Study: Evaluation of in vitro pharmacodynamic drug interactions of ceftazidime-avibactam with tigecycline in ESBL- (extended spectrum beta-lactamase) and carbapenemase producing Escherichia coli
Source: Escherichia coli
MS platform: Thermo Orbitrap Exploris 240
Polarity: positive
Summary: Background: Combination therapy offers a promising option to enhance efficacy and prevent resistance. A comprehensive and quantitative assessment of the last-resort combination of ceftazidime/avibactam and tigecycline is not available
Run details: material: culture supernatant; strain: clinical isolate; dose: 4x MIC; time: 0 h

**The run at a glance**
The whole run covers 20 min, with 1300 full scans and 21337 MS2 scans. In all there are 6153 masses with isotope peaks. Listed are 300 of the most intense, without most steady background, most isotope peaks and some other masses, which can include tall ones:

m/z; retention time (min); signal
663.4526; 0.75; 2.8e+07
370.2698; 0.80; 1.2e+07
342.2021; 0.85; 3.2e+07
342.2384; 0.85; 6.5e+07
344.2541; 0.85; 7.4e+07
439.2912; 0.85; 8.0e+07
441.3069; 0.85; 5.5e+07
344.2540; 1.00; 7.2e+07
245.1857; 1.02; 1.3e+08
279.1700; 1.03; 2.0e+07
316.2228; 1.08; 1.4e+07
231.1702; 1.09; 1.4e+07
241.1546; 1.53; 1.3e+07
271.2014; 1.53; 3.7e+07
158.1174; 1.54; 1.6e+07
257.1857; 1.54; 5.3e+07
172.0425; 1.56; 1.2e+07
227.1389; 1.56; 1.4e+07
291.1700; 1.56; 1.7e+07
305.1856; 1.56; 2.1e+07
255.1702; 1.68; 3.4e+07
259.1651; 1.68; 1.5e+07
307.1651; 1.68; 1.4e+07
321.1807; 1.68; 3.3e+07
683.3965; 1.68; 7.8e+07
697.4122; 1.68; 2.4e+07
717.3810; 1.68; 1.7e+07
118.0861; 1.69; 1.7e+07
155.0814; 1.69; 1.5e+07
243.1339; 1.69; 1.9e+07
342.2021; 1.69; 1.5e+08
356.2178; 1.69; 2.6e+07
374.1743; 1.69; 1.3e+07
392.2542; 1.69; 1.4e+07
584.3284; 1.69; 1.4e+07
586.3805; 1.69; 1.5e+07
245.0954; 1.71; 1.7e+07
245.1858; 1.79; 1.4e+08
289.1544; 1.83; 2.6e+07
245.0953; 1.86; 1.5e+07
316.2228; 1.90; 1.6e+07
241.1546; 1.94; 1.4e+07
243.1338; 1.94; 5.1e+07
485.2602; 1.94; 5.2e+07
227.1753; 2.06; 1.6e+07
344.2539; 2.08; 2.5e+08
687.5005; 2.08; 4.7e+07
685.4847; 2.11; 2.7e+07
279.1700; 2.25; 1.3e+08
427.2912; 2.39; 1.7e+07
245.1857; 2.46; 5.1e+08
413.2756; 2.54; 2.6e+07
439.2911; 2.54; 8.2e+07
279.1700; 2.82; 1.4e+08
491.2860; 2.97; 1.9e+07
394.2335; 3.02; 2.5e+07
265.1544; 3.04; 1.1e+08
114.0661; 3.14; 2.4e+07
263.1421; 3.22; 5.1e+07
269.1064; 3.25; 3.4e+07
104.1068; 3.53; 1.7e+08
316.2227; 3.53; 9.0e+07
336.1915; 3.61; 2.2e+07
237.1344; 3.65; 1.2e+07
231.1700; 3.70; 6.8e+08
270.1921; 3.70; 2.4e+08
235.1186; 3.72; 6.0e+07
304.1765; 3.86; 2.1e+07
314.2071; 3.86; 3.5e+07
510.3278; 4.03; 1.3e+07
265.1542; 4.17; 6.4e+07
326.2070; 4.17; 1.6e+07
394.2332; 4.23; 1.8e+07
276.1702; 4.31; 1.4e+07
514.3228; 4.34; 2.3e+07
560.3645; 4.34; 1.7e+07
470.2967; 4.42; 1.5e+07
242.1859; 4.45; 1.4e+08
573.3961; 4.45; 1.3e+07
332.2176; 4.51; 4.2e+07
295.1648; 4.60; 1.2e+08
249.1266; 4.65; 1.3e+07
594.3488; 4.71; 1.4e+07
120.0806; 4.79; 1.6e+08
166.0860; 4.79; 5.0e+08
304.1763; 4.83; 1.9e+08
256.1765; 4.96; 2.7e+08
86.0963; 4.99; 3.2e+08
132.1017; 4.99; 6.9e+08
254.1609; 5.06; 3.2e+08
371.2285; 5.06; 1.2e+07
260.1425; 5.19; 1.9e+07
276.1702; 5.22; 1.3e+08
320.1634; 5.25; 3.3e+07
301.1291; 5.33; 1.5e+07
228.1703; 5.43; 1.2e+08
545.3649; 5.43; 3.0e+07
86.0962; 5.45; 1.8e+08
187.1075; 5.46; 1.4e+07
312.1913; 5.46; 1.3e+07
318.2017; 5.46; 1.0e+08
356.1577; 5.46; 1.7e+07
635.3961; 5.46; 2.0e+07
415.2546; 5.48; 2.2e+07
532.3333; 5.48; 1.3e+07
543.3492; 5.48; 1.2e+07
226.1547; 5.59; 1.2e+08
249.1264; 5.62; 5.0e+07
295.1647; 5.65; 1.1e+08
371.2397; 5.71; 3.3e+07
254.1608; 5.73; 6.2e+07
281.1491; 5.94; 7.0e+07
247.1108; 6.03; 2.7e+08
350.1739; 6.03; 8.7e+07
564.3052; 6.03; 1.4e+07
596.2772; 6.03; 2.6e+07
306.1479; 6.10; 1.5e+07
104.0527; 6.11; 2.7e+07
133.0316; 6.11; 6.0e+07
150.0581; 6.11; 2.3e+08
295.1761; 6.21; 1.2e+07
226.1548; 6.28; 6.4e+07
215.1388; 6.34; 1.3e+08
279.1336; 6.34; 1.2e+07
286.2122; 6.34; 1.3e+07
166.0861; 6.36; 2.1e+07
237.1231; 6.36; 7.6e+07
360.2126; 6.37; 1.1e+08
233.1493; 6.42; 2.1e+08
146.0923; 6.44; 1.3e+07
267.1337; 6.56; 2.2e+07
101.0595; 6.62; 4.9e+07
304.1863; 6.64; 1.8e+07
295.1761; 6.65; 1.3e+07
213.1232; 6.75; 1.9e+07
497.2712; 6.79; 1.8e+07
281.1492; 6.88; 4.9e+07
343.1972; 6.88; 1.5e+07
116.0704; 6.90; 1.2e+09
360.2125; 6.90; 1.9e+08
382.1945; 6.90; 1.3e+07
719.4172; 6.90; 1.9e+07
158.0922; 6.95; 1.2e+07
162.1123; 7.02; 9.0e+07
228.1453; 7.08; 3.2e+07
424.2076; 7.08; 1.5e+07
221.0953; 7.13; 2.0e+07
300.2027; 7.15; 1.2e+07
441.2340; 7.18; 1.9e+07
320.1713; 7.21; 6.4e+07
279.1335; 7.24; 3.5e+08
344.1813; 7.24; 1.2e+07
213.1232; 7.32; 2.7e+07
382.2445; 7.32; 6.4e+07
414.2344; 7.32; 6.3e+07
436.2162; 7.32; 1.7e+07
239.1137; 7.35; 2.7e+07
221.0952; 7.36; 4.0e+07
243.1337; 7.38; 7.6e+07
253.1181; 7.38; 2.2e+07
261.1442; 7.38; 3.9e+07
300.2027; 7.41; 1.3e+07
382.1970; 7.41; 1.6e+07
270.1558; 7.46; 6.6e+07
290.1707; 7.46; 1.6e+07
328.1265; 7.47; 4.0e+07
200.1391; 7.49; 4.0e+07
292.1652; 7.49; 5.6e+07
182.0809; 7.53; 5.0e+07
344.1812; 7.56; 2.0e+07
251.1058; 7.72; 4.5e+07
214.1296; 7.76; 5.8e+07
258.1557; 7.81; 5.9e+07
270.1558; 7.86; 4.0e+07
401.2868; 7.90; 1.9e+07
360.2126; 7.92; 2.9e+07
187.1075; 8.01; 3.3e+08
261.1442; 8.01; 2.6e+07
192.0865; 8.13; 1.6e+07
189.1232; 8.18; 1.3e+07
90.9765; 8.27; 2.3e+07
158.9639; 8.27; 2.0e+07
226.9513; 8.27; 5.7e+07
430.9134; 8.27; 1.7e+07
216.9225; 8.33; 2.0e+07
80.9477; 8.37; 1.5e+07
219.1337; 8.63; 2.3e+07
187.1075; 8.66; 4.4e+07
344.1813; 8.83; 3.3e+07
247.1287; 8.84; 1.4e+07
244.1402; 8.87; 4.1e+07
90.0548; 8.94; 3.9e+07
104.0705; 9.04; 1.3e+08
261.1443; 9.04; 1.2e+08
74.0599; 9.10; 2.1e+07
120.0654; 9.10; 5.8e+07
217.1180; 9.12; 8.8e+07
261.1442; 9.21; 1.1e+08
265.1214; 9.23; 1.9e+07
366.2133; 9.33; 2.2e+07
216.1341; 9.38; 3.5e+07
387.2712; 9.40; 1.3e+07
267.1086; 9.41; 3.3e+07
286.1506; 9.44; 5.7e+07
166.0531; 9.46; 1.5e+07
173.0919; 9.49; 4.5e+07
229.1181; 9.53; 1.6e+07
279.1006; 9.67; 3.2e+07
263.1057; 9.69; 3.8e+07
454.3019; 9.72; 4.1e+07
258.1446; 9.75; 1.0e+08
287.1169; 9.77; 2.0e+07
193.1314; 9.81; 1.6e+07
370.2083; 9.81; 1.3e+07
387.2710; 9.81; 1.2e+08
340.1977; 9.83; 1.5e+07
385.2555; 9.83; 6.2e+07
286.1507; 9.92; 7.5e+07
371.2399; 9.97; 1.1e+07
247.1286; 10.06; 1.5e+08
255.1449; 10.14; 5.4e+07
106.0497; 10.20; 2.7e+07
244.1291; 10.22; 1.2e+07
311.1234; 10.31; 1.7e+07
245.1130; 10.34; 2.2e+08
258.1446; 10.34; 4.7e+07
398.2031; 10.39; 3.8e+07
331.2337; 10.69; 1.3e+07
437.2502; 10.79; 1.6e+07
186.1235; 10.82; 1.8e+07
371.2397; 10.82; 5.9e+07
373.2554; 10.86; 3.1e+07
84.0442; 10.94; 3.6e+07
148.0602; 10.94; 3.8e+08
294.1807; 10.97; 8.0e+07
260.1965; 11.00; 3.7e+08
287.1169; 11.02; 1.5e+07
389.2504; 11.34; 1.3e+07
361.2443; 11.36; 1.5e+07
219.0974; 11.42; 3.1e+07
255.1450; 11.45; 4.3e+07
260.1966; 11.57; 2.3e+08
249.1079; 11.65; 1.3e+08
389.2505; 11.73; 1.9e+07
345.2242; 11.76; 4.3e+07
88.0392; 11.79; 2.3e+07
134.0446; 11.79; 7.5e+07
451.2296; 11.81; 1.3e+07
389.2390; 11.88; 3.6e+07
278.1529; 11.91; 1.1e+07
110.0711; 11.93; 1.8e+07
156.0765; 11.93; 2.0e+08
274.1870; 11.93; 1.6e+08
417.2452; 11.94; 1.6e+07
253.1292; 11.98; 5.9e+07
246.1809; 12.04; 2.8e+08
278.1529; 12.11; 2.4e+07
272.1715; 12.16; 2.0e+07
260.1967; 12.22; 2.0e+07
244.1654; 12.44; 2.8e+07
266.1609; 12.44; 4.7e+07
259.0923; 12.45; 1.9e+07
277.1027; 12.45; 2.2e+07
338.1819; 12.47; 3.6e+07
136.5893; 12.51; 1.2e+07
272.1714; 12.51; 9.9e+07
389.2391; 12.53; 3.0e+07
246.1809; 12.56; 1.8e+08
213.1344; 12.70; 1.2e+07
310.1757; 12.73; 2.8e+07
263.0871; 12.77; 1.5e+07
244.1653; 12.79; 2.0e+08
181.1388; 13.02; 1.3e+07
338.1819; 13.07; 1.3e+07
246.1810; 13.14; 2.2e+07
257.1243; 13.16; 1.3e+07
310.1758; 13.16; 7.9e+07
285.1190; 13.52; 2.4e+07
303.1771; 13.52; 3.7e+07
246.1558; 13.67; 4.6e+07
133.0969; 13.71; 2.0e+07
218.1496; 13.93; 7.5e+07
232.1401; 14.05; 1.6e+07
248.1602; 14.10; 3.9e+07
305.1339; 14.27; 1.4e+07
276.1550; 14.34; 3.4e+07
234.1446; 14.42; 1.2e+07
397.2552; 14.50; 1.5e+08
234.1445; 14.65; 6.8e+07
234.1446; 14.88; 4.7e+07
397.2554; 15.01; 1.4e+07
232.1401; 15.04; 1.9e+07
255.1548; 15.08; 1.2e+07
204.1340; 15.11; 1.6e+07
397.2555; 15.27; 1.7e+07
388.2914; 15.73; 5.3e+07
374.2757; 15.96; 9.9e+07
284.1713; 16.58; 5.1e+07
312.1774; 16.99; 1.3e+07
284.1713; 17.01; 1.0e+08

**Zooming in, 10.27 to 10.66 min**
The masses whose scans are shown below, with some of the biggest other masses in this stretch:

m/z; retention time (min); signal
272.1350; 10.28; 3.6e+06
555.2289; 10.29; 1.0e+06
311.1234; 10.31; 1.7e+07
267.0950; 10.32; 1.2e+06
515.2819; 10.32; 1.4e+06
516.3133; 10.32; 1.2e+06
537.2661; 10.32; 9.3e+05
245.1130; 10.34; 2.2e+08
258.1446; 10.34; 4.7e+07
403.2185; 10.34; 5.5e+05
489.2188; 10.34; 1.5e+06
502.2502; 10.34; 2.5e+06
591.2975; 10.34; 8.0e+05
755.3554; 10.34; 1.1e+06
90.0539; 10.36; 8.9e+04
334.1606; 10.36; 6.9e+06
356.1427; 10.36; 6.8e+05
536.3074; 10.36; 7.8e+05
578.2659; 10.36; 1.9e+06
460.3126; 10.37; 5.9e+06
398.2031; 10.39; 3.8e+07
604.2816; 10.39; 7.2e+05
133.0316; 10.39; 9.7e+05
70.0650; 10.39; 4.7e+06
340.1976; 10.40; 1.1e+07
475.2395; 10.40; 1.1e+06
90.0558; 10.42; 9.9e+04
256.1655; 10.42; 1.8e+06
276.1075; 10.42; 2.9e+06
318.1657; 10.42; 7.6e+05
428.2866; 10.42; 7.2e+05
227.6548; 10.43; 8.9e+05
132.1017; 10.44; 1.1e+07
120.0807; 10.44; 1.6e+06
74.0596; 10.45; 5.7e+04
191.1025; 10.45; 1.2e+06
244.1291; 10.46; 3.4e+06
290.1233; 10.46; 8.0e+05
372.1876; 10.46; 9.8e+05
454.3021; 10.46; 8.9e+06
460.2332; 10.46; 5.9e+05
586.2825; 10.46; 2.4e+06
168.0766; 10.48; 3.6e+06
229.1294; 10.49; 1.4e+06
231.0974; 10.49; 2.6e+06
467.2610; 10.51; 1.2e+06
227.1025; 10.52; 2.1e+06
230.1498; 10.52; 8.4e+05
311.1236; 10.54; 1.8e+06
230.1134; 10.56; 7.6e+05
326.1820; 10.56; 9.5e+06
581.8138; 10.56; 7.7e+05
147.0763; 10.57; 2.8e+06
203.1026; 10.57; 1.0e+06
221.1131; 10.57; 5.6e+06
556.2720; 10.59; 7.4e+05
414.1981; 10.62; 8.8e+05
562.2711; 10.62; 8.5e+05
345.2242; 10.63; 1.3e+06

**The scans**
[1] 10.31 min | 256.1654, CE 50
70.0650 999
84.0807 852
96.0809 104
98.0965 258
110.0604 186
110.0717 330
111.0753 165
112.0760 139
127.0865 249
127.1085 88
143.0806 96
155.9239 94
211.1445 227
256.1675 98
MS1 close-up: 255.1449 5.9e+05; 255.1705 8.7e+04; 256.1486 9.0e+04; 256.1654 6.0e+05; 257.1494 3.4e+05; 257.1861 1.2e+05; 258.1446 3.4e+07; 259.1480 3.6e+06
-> Ion formula probably C12H22N3O3+. Confidence 0.76.
Peak formulas, by exact mass:
- 256.1675: C12H22N3O3+ precursor
- 211.1445: C11H19N2O2+ (loss of CH3NO)
- 143.0806: C6H11N2O2+ (loss of C6H11NO)
- 127.0865: C6H11N2O+ (loss of C6H11NO2)
- 112.0760: C6H10NO+ (loss of C6H12N2O2)
- 110.0717: C5H8N3+ (loss of C7H14O3)
- 110.0604: C6H8NO+ (loss of C6H14N2O2)
- 98.0965: C6H12N+ (loss of C6H10N2O3)
- 96.0809: C6H10N+ (loss of C6H12N2O3)
- 84.0807: C5H10N+ (loss of C7H12N2O3)
- 70.0650: C4H8N+ (loss of C8H14N2O3)

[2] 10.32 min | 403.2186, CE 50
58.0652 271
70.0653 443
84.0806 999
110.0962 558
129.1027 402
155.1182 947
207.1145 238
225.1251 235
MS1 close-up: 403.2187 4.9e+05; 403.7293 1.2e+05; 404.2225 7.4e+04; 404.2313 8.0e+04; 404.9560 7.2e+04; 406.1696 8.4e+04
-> C17H31N4O7+; most likely C17H30N4O7 as [M+H]+. No structure assigned. A better scan would help confirm this. Confidence 0.72.
Peak formulas, by exact mass:
- 225.1251: C14H15N3+•
- 155.1182: C8H15N2O+
- 129.1027: C6H13N2O+
- 110.0962: C7H12N+
- 84.0806: C5H10N+
- 70.0653: C4H8N+
- 58.0652: C3H8N+

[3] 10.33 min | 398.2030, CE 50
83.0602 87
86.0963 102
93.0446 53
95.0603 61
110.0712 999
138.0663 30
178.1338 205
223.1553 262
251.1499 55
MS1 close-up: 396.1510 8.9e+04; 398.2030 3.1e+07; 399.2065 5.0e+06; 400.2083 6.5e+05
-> Tentatively CCC(C)C(NC(=O)C(N)Cc1cnc[nH]1)C(=O)NC(CCC(=O)O)C(=O)O or a related isomer (C17H27N5O6, [M+H]+). Confidence 0.52. Class: Polypeptides.
Structure candidates for C17H27N5O6 [M+H]+, most likely first:
- CCC(C)C(NC(=O)C(N)Cc1cnc[nH]1)C(=O)NC(CCC(=O)O)C(=O)O: 40%
- CC(C)CC(NC(=O)C(N)Cc1cnc[nH]1)C(=O)NC(CCC(=O)O)C(=O)O: 8%
- not listed: 52%
Peak formulas, by exact mass:
- 251.1499: C12H19N4O2+ (loss of C5H9NO4)
- 223.1553: C11H19N4O+ (loss of C6H9NO5)
- 178.1338: C10H16N3+
- 110.0712: C5H8N3+
- 95.0603: C5H7N2+
- 93.0446: C5H5N2+
- 86.0963: C5H12N+
- 83.0602: C4H7N2+

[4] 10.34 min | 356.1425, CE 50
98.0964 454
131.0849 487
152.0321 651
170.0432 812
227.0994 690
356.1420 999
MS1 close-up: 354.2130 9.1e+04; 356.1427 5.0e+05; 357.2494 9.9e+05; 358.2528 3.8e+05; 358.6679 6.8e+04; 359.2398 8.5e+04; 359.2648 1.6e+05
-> C13H23N3NaO7+; most likely C13H23N3O7 as [M+Na]+. No structure assigned. Confidence 0.99.
Peak formulas, by exact mass:
- 356.1420: C13H23N3NaO7+ precursor
- 227.0994: C8H16N2NaO4+ (loss of C5H7NO3)
- 152.0321: C5H7NNaO3+
- 131.0849: C10H11+
- 98.0964: C6H12N+

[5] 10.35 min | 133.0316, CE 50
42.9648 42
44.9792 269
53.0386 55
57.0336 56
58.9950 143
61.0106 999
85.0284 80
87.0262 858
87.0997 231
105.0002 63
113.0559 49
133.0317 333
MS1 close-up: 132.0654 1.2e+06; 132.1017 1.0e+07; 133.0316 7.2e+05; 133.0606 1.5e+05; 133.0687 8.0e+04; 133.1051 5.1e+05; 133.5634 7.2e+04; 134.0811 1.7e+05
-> C5H9O2S+; most likely C5H8O2S as [M+H]+. No structure assigned. Confidence 0.73. The spectrum may be mixed.
Structure candidates for C5H8O2S [M+H]+, most likely first:
- 3-methylsulfanyloxolan-2-one, CSC1CCOC1=O: 19%
- not listed: 81%
Peak formulas, by exact mass:
- 133.0317: C5H9O2S+ precursor
- 105.0002: C3H5O2S+ (loss of C2H4)
- 87.0262: C4H7S+ (loss of CH2O2)
- 85.0284: C4H5O2+ (loss of CH4S)
- 61.0106: C2H5S+ (loss of C3H4O2)
- 58.9950: C2H3S+ (loss of C3H6O2)
- 57.0336: C3H5O+ (loss of C2H4OS)
- 53.0386: C4H5+ (loss of CH4O2S)
- 44.9792: CHS+ (loss of C4H8O2)

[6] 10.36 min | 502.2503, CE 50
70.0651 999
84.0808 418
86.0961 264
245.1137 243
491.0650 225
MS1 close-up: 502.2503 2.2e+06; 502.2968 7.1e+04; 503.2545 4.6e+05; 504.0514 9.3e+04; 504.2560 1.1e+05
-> C21H36N5O9+; most likely C21H35N5O9 as [M+H]+. No structure assigned. Confidence 0.92. Class: Polypeptides. A better scan would help confirm this.
Peak formulas, by exact mass:
- 245.1137: C10H17N2O5+
- 86.0961: C5H12N+
- 84.0808: C5H10N+
- 70.0651: C4H8N+

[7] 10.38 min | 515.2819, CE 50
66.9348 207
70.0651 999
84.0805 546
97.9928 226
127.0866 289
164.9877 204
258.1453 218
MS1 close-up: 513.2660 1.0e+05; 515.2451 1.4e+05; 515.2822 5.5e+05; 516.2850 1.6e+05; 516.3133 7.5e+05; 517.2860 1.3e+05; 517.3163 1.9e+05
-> Fragments with one fitting formula: 127.0866 C6H11N2O+, 84.0805 C5H10N+, 70.0651 C4H8N+. Often a marker: 84.0805 (lysine or pipecolate immonium), 70.0651 (proline immonium); isomers are possible. Formula candidates: C24H44N4O4PS+, score 0.22.

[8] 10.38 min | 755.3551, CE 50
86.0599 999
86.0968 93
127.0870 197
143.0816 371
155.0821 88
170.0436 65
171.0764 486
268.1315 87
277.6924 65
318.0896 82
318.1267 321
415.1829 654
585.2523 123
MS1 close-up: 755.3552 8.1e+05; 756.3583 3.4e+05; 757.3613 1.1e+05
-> Fragments with one fitting formula: 171.0764 C7H11N2O3+, 143.0816 C6H11N2O2+, 86.0968 C5H12N+, 86.0599 C4H8NO+. Formula candidates: C31H55N4O17+, score 0.10.

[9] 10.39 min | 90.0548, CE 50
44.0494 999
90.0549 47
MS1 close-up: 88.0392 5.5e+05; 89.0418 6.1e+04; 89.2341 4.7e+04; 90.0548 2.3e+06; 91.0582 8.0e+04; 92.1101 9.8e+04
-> C3H8NO2+; most likely C3H7NO2 as [M+H]+. No structure assigned. A better scan would help confirm this. Confidence 0.78.
Peak formulas, by exact mass:
- 90.0549: C3H8NO2+ precursor
- 44.0494: C2H6N+ (loss of CH2O2)

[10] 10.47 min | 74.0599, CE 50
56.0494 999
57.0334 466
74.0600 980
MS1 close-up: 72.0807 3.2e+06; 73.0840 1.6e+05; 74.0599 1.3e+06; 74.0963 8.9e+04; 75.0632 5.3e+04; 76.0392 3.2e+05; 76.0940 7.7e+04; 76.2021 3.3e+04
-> Composition C3H8NO+; not identified further. Possibly formed in the source. Confidence 1.00.
Peak formulas, by exact mass:
- 74.0600: C3H8NO+ precursor
- 57.0334: C3H5O+ (loss of NH3)
- 56.0494: C3H6N+ (loss of H2O)

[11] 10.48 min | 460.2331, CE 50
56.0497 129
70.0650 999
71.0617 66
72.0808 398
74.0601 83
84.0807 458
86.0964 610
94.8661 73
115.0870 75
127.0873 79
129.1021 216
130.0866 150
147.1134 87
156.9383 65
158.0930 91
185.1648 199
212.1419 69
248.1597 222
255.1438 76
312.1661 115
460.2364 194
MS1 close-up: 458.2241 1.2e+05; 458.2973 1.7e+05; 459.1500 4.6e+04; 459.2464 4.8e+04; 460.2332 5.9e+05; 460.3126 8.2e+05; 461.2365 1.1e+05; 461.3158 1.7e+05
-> Ion formula probably C18H34N7O5S+. Confidence 0.61. The spectrum may be mixed.
Structure candidates for C18H33N7O5S [M+H]+, most likely first:
- CSCCC(N)C(=O)NCC(=O)N1CCCC1C(=O)NC(CCCNC(=N)N)C(=O)O (in silico): 15%
- not listed: 85%
Peak formulas, by exact mass:
- 460.2364: C18H34N7O5S+ precursor
- 312.1661: C13H22N5O4+ (loss of C5H12N2OS)
- 248.1597: C10H22N3O4+
- 185.1648: C10H21N2O+
- 158.0930: C6H12N3O2+
- 147.1134: C6H15N2O2+
- 130.0866: C6H12NO2+
- 129.1021: C6H13N2O+
- 127.0873: C6H11N2O+
- 115.0870: C5H11N2O+
- 86.0964: C5H12N+
- 84.0807: C5H10N+
- 74.0601: C3H8NO+
- 72.0808: C4H10N+
- 70.0650: C4H8N+
- 56.0497: C3H6N+

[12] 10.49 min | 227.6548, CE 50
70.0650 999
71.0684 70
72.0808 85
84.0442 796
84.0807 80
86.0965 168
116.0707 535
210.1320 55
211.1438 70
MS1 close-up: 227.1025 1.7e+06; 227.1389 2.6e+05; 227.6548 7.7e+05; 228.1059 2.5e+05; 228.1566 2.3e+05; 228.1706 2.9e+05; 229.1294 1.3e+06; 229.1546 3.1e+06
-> No confident match or formula.

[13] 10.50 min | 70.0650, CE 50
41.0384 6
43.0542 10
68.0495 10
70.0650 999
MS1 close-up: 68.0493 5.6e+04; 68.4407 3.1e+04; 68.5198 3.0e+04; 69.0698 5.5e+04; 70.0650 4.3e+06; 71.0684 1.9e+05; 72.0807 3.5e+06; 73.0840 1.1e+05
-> Composition C4H8N+; not identified further. Possibly formed in the source. Confidence 0.99.
Peak formulas, by exact mass:
- 70.0650: C4H8N+ precursor
- 43.0542: C3H7+ (loss of HCN)
- 41.0384: C3H5+ (loss of CH3N)

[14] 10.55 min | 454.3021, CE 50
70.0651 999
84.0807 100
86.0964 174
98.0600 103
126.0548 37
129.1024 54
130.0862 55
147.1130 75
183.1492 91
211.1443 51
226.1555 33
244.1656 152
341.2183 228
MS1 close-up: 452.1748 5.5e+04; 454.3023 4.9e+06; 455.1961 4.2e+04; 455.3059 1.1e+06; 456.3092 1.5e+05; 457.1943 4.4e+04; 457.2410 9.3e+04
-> C22H40N5O5+; most likely C22H39N5O5 as [M+H]+. No structure assigned. Confidence 1.00. Class: Polypeptides.
Structure candidates for C22H39N5O5 [M+H]+, most likely first:
- CCC(C)C(N)C(=O)N1CCCC1C(=O)N1CCCC1C(=O)NC(CCCCN)C(=O)O (in silico): 20%
- not listed: 80%
Peak formulas, by exact mass:
- 341.2183: C16H29N4O4+ (loss of C6H11NO)
- 244.1656: C11H22N3O3+
- 211.1443: C11H19N2O2+
- 183.1492: C10H19N2O+
- 147.1130: C6H15N2O2+
- 130.0862: C6H12NO2+
- 129.1024: C6H13N2O+
- 98.0600: C5H8NO+
- 86.0964: C5H12N+
- 84.0807: C5H10N+
- 70.0651: C4H8N+

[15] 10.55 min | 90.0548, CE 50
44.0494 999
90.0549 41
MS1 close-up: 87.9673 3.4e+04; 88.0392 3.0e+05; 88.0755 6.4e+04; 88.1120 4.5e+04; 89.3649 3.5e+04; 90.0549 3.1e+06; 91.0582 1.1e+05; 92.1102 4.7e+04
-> Composition C3H8NO2+; not identified further. Confidence 1.00. Class: Carboxylic acids and derivatives. Possibly formed in the source.
Peak formulas, by exact mass:
- 90.0549: C3H8NO2+ precursor
- 44.0494: C2H6N+ (loss of CH2O2)

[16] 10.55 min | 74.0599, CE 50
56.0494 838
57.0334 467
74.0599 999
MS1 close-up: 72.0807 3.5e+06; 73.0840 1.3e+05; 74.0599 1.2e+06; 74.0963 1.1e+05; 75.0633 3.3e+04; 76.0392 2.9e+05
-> Composition C3H8NO+; not identified further. Possibly formed in the source. Confidence 1.00.
Peak formulas, by exact mass:
- 74.0599: C3H8NO+ precursor
- 57.0334: C3H5O+ (loss of NH3)
- 56.0494: C3H6N+ (loss of H2O)

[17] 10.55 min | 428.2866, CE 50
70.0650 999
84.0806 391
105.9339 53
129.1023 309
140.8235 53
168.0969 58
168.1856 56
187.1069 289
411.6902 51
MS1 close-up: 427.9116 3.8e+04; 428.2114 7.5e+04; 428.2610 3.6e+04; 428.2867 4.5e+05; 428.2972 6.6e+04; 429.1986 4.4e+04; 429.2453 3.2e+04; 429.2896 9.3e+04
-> C20H38N5O5+; most likely C20H37N5O5 as [M+H]+. No structure assigned. Confidence 0.98. Class: Polypeptides.
Peak formulas, by exact mass:
- 187.1069: C8H15N2O3+
- 168.0969: C4H14N3O4+
- 129.1023: C6H13N2O+
- 84.0806: C5H10N+
- 70.0650: C4H8N+

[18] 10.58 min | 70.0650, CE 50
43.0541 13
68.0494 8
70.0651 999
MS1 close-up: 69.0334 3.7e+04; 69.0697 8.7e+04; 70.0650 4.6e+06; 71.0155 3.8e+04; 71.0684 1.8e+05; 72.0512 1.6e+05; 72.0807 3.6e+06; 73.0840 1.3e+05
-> Composition C4H8N+; not identified further. Possibly formed in the source. Confidence 0.99.
Peak formulas, by exact mass:
- 70.0651: C4H8N+ precursor
- 43.0541: C3H7+ (loss of HCN)

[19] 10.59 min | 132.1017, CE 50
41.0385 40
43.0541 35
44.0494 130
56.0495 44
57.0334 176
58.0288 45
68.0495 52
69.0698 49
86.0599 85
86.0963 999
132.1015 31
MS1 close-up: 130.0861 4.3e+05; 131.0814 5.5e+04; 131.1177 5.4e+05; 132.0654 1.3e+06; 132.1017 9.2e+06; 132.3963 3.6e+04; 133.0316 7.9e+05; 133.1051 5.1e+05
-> Formula C6H13NO2, ion [M+H]+. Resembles Leucine (CC(C)CC(N)C(=O)O) but not peak for peak; possibly an isomer. Ambiguous: Norleucine (CCCCC(N)C(=O)O) fits too. Belongs to Organic acids and derivatives > Carboxylic acids and derivatives.
Peak formulas, by exact mass:
- 132.1015: C6H14NO2+ precursor
- 86.0963: C5H12N+ (loss of CH2O2)
- 69.0698: C5H9+ (loss of CH5NO2)
- 44.0494: C2H6N+ (loss of C4H8O2)
- 43.0541: C3H7+ (loss of C3H7NO2)
- 41.0385: C3H5+ (loss of C3H9NO2)

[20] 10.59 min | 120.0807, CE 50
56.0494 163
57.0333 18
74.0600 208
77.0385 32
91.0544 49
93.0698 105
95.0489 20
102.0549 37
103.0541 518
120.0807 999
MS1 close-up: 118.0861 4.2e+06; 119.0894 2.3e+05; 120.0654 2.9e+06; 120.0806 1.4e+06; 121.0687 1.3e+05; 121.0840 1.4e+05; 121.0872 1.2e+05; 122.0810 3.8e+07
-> Composition C8H10N+; not identified further. Possibly formed in the source. Confidence 1.00.
Peak formulas, by exact mass:
- 120.0807: C8H10N+ precursor
- 103.0541: C8H7+ (loss of NH3)
- 93.0698: C7H9+ (loss of HCN)
- 91.0544: C7H7+ (loss of CH3N)
- 77.0385: C6H5+ (loss of C2H5N)
- 56.0494: C3H6N+ (loss of C5H4)

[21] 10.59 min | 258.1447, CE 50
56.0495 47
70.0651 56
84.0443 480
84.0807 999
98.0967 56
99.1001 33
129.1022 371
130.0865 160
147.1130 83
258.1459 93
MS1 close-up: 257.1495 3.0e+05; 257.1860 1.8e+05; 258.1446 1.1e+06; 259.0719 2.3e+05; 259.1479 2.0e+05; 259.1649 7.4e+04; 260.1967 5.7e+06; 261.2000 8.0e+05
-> Composition C11H20N3O4+; not identified further. Confidence 1.00. Class: Carboxylic acids and derivatives.
Peak formulas, by exact mass:
- 258.1459: C11H20N3O4+ precursor
- 147.1130: C6H15N2O2+ (loss of C5H5NO2)
- 130.0865: C6H12NO2+ (loss of C5H8N2O2)
- 129.1022: C6H13N2O+ (loss of C5H7NO3)
- 98.0967: C6H12N+ (loss of C5H8N2O4)
- 84.0807: C5H10N+ (loss of C6H10N2O4)
- 84.0443: C4H6NO+ (loss of C7H14N2O3)
- 70.0651: C4H8N+ (loss of C7H12N2O4)
- 56.0495: C3H6N+

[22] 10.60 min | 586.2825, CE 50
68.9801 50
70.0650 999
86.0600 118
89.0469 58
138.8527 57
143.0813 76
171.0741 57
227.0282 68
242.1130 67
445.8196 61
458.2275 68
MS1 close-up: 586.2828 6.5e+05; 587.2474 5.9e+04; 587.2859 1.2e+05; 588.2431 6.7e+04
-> C24H40N7O10+; most likely C24H39N7O10 as [M+H]+. No structure assigned. Confidence 0.94. Class: Polypeptides.
Peak formulas, by exact mass:
- 242.1130: C10H16N3O4+
- 143.0813: C6H11N2O2+
- 86.0600: C4H8NO+
- 70.0650: C4H8N+

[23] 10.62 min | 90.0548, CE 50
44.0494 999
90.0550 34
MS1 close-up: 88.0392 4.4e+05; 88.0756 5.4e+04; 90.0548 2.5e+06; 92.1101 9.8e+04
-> Composition C3H8NO2+; not identified further. Confidence 1.00. Class: Carboxylic acids and derivatives. Possibly formed in the source.
Peak formulas, by exact mass:
- 90.0550: C3H8NO2+ precursor
- 44.0494: C2H6N+ (loss of CH2O2)

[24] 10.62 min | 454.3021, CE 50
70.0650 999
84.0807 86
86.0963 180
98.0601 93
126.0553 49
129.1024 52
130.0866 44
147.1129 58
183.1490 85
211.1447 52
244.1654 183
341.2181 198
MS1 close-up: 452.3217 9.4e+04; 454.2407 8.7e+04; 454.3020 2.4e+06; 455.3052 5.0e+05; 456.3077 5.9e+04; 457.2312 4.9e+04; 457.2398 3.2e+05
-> C22H40N5O5+; most likely C22H39N5O5 as [M+H]+. No structure assigned. Confidence 1.00. Class: Polypeptides.
Structure candidates for C22H39N5O5 [M+H]+, most likely first:
- CCC(C)C(N)C(=O)N1CCCC1C(=O)N1CCCC1C(=O)NC(CCCCN)C(=O)O (in silico): 20%
- not listed: 80%
Peak formulas, by exact mass:
- 341.2181: C16H29N4O4+ (loss of C6H11NO)
- 244.1654: C11H22N3O3+
- 211.1447: C11H19N2O2+
- 183.1490: C10H19N2O+
- 147.1129: C6H15N2O2+
- 130.0866: C6H12NO2+
- 129.1024: C6H13N2O+
- 126.0553: C6H8NO2+
- 98.0601: C5H8NO+
- 86.0963: C5H12N+
- 84.0807: C5H10N+
- 70.0650: C4H8N+

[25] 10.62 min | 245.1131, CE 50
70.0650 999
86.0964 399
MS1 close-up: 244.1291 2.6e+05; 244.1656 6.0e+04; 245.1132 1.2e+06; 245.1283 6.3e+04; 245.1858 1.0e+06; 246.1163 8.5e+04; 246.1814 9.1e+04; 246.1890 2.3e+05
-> Ion formula probably C10H17N2O5+. Confidence 0.63. Class: Carboxylic acids and derivatives.
Structure candidates for C10H16N2O5 [M+H]+, most likely first:
- Prolylglutamic acid, O=C(O)CCC(NC(=O)C1CCCN1)C(=O)O: 13%
- Glu-Pro, NC(CCC(=O)O)C(=O)N1CCCC1C(=O)O: 3%
- not listed: 84%
Peak formulas, by exact mass:
- 86.0964: C5H12N+ (loss of C5H5NO5)
- 70.0650: C4H8N+ (loss of C6H9NO5)

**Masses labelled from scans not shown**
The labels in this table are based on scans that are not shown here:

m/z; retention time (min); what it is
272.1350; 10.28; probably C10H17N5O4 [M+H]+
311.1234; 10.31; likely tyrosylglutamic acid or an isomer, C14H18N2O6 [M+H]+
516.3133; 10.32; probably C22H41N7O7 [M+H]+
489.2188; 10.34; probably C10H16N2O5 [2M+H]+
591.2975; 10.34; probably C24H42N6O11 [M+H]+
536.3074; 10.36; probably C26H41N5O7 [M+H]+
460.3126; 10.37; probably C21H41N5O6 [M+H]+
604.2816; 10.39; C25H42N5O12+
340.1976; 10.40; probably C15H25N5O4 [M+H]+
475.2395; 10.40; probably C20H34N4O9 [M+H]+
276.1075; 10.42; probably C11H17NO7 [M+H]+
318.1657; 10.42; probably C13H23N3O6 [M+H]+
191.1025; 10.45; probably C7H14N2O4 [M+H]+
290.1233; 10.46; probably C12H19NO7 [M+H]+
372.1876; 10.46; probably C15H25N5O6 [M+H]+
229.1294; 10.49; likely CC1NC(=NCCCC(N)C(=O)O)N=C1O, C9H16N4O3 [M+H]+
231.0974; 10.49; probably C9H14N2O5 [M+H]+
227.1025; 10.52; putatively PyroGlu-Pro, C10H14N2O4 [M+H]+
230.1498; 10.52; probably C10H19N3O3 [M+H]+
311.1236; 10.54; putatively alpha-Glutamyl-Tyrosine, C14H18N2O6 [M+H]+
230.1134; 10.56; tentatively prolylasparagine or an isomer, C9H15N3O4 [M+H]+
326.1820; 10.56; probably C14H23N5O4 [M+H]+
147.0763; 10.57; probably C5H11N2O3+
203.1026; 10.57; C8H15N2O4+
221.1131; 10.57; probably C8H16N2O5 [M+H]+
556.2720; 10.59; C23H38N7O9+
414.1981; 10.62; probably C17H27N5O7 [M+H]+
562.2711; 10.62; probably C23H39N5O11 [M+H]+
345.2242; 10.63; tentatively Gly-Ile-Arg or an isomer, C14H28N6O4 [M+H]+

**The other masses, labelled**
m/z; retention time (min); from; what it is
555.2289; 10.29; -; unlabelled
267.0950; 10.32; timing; probably [M+Na]+ of the molecule that gives 489.2188 (C10H16N2O5)
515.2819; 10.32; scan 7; unlabelled
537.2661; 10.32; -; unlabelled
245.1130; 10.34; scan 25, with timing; probably [M+H]+ of the molecule that gives 489.2188 (C10H16N2O5)
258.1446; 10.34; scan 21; C11H20N3O4+
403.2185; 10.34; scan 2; probably C17H30N4O7 [M+H]+
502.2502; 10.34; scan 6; probably C21H35N5O9 [M+H]+
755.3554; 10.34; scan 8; unlabelled
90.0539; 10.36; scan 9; probably C3H7NO2 [M+H]+
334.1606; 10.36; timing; probably [M+H]+ of the molecule that gives 356.1427 (C13H23N3O7)
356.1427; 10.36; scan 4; probably C13H23N3O7 [M+Na]+
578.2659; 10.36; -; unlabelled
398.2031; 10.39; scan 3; tentatively CCC(C)C(NC(=O)C(N)Cc1cnc[nH]1)C(=O)NC(CCC(=O)O)C(=O)O or an isomer, C17H27N5O6 [M+H]+
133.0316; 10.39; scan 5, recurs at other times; probably C5H8O2S [M+H]+ (the spectrum may be mixed) (perhaps background, or a peak's tail)
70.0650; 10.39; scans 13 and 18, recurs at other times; C4H8N+ (perhaps background, or a peak's tail)
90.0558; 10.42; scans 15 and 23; C3H8NO2+
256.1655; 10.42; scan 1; tentatively C12H22N3O3+
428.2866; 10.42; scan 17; probably C20H37N5O5 [M+H]+
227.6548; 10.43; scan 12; unlabelled
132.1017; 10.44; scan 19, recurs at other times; tentatively Leucine or an isomer, C6H13NO2 [M+H]+ (perhaps background, or a peak's tail)
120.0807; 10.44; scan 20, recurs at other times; C8H10N+ (perhaps background, or a peak's tail)
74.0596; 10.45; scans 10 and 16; C3H8NO+
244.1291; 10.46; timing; probably [M+NH4]+ of the molecule that gives 227.1025 (putatively PyroGlu-Pro)
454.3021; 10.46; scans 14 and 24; probably C22H39N5O5 [M+H]+
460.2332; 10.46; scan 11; tentatively C18H34N7O5S+ (the spectrum may be mixed)
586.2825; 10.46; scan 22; probably C24H39N7O10 [M+H]+
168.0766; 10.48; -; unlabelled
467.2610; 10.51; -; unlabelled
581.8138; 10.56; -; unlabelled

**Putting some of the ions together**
- At 10.34 min, 3 masses probably come from one molecule, C10H16N2O5: 489.2188 [2M+H]+, 245.1130 [M+H]+ and 267.0950 [M+Na]+.
- At 10.36 min, 2 masses probably come from one molecule, C13H23N3O7: 356.1427 [M+Na]+ and 334.1606 [M+H]+.
- At 10.52 min, 2 masses probably come from one molecule, putatively PyroGlu-Pro (C10H14N2O4): 227.1025 [M+H]+ and 244.1291 [M+NH4]+.